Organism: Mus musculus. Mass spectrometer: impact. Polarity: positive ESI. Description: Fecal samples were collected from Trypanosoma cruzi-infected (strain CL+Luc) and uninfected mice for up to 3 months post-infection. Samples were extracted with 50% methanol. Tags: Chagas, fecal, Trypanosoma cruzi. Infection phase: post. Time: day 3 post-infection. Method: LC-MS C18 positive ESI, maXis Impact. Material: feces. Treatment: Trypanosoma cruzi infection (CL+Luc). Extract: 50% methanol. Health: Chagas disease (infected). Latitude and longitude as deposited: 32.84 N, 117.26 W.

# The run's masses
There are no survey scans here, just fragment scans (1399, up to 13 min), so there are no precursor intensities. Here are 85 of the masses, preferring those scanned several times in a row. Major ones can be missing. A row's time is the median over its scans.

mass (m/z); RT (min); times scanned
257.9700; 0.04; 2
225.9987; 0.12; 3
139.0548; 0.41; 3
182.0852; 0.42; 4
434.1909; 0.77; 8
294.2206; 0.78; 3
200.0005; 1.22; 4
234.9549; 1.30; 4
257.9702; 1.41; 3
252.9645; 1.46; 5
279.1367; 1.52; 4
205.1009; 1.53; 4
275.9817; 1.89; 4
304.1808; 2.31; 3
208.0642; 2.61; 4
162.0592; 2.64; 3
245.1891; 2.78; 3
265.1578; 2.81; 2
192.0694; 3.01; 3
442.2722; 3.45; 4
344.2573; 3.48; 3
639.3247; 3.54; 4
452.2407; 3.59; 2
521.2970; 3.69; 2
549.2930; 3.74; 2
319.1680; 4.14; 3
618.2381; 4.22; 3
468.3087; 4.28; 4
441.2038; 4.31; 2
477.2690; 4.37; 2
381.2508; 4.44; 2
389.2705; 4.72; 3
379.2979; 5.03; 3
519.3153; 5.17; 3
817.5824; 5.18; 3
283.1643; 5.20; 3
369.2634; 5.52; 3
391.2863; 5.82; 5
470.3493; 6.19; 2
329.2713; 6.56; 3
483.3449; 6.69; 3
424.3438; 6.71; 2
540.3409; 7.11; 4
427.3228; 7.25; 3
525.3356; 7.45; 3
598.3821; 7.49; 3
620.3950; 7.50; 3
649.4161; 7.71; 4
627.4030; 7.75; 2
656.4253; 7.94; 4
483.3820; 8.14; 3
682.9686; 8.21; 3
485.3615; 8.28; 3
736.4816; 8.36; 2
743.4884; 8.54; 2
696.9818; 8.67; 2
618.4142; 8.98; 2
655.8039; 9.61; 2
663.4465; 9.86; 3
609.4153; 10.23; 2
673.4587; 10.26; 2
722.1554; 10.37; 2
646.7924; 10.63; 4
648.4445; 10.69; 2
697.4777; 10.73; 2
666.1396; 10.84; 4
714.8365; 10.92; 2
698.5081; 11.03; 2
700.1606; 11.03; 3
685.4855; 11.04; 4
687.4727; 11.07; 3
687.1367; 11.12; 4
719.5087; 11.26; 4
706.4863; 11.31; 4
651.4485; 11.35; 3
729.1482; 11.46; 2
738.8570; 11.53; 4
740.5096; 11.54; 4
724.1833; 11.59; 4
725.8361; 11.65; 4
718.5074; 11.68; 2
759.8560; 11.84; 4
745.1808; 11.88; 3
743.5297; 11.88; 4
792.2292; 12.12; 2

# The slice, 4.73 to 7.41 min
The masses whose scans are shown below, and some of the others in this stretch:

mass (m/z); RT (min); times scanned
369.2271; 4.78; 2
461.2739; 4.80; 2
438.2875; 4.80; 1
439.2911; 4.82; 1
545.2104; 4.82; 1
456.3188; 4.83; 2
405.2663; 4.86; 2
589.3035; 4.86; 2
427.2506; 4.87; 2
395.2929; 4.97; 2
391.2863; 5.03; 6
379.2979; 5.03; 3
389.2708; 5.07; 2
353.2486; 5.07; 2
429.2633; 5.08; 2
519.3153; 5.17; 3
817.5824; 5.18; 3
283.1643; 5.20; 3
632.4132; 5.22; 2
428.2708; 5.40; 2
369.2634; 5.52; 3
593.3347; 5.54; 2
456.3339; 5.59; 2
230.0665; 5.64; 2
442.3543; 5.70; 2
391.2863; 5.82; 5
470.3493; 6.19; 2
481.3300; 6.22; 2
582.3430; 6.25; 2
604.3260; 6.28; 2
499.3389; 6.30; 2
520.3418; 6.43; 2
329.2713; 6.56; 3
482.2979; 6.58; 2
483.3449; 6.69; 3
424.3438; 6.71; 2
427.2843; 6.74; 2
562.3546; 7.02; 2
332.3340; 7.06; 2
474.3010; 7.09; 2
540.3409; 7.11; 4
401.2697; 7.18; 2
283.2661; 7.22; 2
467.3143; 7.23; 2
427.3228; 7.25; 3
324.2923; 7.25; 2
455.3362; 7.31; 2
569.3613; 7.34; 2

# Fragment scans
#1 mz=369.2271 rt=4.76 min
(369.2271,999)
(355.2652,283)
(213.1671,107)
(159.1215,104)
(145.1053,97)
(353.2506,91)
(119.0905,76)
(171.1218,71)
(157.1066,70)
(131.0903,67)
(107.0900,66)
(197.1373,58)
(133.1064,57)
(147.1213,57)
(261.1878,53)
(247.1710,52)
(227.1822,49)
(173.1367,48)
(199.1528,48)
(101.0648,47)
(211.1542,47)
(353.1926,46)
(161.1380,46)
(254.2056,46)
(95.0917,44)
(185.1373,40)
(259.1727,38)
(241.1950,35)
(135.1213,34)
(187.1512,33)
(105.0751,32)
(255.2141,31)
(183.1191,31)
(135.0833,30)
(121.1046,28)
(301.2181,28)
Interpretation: Ion formula C18H34NaO6+; adduct and structure open. Another ion of the same compound would help confirm this.

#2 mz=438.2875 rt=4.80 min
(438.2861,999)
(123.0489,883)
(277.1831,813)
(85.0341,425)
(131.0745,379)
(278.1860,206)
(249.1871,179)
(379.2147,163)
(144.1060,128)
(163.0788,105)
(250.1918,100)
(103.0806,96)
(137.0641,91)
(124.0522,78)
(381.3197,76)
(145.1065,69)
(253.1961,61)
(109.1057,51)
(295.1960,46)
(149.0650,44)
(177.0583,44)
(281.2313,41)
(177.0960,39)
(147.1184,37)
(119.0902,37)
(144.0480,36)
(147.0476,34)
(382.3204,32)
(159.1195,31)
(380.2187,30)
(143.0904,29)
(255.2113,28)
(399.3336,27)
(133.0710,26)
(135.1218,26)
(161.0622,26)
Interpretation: Best ion formula, uncertain: C24H40NO6+. This scan alone may not settle the call.

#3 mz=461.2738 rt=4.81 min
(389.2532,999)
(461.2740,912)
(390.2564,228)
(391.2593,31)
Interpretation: Ion C21H42NaO9+, likely [M+Na]+ of C21H42O9; structure open.
Possible structures for C21H42O9 [M+Na]+ (probability): CC(O)COC(C)COC(C)COC(C)COC(C)COC(C)COCCC(=O)O, p=0.24; CC(O)COC(C)COC(C)COC(C)COC(C)COC(C)COC(C)C(=O)O (in silico), p=0.11; something else, p=0.65

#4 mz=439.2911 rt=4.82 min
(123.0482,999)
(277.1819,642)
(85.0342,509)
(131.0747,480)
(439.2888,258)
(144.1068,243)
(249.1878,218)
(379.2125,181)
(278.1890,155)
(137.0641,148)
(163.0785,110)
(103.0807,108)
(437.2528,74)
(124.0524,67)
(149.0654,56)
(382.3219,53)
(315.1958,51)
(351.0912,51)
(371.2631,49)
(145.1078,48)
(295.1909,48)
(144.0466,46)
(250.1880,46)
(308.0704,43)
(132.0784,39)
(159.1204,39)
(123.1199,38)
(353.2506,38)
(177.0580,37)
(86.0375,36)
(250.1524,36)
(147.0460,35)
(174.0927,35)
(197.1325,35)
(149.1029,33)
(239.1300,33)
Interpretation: Comes out with scan 3, and the two masses fit one molecule, C21H42O9, as [M+Na]+ there and [M+H]+ here. The ion is then C21H43O9+.

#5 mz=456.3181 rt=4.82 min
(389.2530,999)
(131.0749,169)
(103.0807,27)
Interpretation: Comes out with scan 3, and together they fit one molecule, C21H42O9, as [M+Na]+ there and [M+NH4]+ here. The ion is then C21H46NO9+.

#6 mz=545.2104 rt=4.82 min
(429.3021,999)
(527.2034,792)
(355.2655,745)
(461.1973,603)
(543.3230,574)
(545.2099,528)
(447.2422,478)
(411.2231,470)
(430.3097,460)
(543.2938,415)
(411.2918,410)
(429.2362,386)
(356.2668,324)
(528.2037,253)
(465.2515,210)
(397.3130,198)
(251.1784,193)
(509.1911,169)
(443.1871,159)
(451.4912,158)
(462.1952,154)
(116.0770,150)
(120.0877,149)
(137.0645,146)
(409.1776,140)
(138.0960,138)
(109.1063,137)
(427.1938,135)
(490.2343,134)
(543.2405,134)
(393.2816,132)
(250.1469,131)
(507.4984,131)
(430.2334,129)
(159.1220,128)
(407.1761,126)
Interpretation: Precursor loses 2 H2O to 509.1911, SO3 to 465.2515.

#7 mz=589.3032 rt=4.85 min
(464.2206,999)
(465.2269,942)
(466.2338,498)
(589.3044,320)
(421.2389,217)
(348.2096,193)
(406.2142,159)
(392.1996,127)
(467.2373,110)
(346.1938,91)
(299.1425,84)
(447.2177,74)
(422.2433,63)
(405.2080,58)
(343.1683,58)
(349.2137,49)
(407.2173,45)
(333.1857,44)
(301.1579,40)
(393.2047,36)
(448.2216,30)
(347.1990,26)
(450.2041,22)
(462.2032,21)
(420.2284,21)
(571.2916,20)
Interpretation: Ion C33H41N4O6+, likely [M+H]+ of C33H40N4O6; structure open. Class: Tetrapyrroles and derivatives.
Possible structures for C33H40N4O6 [M+H]+ (probability): CC=C1C(=CC2=NC(=Cc3[nH]c(CC4NC(=O)C(CC)=C4C)c(C)c3CCC(=O)O)C(CCC(=O)O)=C2C)NC(=O)C1C (in silico), p=0.13; something else, p=0.87
Assigned peaks: 299.1425 = C17H19N2O3+; 333.1857 = C23H25O2+; 343.1683 = C19H23N2O4+; 346.1938 = C22H24N3O+; 348.2096 = C22H26N3O+; 392.1996 = C23H26N3O3+; 405.2080 = C26H29O4+; 406.2142 = C24H28N3O3+; 447.2177 = C28H31O5+; 464.2206 = C26H30N3O5+; 465.2269 = C28H33O6+; 466.2338 = C26H32N3O5+; 589.3044 = precursor

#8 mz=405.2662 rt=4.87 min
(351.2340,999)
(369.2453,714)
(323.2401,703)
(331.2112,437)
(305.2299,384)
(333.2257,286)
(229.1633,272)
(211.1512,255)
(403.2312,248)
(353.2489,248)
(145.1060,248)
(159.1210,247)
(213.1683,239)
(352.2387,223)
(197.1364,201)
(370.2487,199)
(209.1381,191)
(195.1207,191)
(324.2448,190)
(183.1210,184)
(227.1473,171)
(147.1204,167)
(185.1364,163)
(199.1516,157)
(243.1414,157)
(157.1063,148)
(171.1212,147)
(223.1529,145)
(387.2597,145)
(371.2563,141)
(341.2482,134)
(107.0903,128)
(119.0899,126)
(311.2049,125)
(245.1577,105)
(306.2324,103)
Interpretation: Ion formula C24H37O5+; adduct and structure open. This scan alone may not settle the call.

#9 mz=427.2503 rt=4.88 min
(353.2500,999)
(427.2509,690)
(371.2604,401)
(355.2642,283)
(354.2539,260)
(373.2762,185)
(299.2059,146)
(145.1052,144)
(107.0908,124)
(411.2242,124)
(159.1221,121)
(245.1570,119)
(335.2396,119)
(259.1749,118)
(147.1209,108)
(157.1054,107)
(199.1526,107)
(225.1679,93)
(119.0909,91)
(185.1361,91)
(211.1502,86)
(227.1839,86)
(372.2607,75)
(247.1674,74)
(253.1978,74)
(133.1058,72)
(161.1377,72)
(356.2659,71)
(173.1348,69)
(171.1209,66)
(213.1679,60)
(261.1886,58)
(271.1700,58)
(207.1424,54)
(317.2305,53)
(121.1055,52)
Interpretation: [M+Na]+ of C24H36O5; probably 3a-7,12-diketo-cholanic-acid, CC(CCC(=O)O)C1CCC2C3C(=O)CC4CC(O)CCC4(C)C3CC(=O)C12C or a near isomer. Class: Steroids and steroid derivatives. Another ion of the same compound would help confirm this.
Assigned peaks: 173.1348 = C13H17+; 211.1502 = C16H19+; 245.1570 = C16H21O2+; 247.1674 = C14H24NaO2+; 253.1978 = C19H25+; 335.2396 = C24H31O+; 427.2509 = precursor

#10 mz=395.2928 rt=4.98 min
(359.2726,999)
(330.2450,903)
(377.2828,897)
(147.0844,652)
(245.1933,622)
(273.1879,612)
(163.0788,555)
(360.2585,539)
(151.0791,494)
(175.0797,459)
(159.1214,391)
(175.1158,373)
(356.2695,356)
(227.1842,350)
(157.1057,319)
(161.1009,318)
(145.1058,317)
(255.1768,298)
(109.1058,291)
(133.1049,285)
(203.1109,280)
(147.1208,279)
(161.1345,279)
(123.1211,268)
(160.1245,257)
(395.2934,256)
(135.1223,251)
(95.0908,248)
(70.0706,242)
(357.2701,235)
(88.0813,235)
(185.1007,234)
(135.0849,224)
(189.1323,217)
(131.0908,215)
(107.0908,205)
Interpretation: Ion formula C22H39N2O4+; adduct and structure open. This scan alone may not settle the call. Much of the strong signal is not assigned to this ion.

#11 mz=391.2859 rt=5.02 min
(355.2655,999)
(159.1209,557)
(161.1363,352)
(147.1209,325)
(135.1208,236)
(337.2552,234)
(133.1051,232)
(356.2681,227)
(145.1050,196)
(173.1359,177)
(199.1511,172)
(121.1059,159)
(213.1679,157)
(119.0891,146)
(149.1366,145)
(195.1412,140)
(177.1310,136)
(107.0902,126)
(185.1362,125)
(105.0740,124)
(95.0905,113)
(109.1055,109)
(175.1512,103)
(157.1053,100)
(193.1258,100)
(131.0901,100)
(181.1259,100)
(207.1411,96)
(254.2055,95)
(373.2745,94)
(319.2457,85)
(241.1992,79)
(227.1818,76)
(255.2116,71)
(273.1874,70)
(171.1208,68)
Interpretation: Ion formula C24H39O4+; adduct and structure open. This scan alone may not settle the call. Much of the strong signal is not assigned to this ion.

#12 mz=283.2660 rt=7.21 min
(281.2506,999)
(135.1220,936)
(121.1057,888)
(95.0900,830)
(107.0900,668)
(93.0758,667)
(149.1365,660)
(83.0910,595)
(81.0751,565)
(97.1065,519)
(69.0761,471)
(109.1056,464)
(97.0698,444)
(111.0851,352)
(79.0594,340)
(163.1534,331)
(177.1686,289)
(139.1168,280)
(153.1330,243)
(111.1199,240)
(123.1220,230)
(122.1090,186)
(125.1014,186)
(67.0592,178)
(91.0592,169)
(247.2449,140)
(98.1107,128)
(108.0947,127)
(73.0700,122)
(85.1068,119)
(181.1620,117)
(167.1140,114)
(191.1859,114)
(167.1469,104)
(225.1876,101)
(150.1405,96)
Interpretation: Best ion formula, uncertain: C18H35O2+. Much of the strong signal is not assigned to this ion.

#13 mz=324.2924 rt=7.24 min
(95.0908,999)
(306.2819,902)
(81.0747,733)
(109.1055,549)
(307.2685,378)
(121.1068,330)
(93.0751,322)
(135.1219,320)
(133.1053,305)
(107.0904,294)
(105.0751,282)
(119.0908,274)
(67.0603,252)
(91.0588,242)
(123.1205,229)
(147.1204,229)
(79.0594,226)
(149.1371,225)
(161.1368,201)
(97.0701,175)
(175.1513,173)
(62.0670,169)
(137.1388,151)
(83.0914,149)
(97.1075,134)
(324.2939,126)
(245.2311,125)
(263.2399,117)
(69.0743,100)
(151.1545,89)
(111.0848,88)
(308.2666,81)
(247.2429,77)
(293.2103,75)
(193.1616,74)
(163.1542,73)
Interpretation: Best ion formula, uncertain: C20H38NO2+. This scan alone may not settle the call. Much of the strong signal is not assigned to this ion.

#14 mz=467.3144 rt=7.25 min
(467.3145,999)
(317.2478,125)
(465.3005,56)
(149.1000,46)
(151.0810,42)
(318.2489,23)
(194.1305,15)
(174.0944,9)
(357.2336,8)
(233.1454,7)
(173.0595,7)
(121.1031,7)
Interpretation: Best ion formula, uncertain: C28H44NaO4+. This scan alone may not settle the call.

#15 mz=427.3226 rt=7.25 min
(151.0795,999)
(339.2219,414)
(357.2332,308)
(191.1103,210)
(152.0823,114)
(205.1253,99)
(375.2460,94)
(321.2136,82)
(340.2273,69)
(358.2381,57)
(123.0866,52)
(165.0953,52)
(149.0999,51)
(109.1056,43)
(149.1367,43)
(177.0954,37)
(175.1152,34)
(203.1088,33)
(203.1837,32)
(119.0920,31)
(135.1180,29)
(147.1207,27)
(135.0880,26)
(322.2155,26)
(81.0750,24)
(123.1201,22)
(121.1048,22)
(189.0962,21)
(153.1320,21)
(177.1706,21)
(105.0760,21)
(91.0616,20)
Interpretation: Ion C28H43O3+, likely [M+H]+ of C28H42O3; structure open. Much of the strong signal is not assigned to this ion.

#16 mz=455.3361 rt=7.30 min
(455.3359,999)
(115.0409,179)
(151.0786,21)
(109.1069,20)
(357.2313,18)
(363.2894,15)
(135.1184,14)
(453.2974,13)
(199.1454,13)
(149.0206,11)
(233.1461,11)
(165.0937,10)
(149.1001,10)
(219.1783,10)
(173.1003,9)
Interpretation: Ion formula C24H48NaO6+; adduct and structure open. This scan alone may not settle the call.

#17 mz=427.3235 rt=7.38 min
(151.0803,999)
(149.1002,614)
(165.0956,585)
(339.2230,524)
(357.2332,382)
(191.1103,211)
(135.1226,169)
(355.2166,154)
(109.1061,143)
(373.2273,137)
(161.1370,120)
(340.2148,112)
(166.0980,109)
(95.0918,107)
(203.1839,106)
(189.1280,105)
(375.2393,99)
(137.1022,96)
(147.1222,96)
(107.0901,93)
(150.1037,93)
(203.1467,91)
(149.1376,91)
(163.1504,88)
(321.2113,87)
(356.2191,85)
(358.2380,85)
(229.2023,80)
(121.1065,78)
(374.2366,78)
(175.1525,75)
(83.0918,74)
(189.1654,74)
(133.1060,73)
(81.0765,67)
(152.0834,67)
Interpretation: Best ion formula, uncertain: C28H43O3+. This scan alone may not settle the call. Much of the strong signal is not assigned to this ion.

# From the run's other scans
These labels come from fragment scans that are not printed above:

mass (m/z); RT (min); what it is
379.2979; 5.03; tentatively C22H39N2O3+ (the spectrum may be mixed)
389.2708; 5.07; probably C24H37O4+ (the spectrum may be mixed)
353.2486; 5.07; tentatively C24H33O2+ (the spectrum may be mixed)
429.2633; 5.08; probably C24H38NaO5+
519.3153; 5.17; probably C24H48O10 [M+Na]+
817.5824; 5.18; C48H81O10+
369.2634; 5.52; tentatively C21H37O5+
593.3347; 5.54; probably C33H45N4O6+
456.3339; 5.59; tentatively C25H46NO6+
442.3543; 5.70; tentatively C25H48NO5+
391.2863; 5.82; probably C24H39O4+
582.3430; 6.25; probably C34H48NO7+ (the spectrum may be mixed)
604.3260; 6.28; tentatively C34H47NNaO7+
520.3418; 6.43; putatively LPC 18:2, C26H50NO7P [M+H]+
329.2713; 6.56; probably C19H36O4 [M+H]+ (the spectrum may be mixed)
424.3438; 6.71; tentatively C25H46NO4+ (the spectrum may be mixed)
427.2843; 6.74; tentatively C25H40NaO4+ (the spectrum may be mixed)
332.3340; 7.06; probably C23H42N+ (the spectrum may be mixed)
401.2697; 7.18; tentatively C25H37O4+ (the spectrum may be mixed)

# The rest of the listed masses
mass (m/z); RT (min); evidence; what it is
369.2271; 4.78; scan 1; probably C18H34NaO6+
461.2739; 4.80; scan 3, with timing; probably [M+Na]+ of the molecule that gives 456.3188 (C21H42O9)
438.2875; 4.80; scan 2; tentatively C24H40NO6+
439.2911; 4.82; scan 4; tentatively C21H43O9+ (the spectrum may be mixed)
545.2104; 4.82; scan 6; unlabelled
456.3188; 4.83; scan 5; probably C21H42O9 [M+NH4]+
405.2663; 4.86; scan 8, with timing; probably [M+H]+ of the molecule that gives 427.2506 (likely 3a-7,12-diketo-cholanic-acid or an isomer)
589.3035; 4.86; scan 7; probably C33H40N4O6 [M+H]+
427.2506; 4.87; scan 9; likely 3a-7,12-diketo-cholanic-acid or an isomer, C24H36O5 [M+Na]+
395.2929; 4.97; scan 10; probably C22H39N2O4+ (the spectrum may be mixed)
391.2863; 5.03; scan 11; probably C24H39O4+ (the spectrum may be mixed)
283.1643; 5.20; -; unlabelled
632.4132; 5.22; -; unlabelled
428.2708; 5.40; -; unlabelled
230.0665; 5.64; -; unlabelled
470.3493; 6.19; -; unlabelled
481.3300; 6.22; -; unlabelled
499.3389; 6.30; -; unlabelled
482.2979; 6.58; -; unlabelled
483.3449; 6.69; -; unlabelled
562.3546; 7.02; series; probably a PEG-type polymer or detergent, in a series with steps of C2H4O
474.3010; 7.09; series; probably a PEG-type polymer or detergent, in a series with steps of C2H4O
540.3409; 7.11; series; probably a PEG-type polymer or detergent, in a series with steps of C2H4O
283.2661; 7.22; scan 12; tentatively C18H35O2+ (the spectrum may be mixed)
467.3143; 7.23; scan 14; tentatively C28H44NaO4+
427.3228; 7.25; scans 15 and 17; probably C28H42O3 [M+H]+ (the spectrum may be mixed)
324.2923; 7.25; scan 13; tentatively C20H38NO2+ (the spectrum may be mixed)
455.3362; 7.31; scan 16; probably C24H48NaO6+
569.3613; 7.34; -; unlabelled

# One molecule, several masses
- At 4.83 min, 2 masses probably come from one molecule, C21H42O9: 456.3188 [M+NH4]+ and 461.2739 [M+Na]+.
- At 4.87 min, 2 masses probably come from one molecule, likely 3a-7,12-diketo-cholanic-acid or an isomer (C24H36O5): 427.2506 [M+Na]+ and 405.2663 [M+H]+.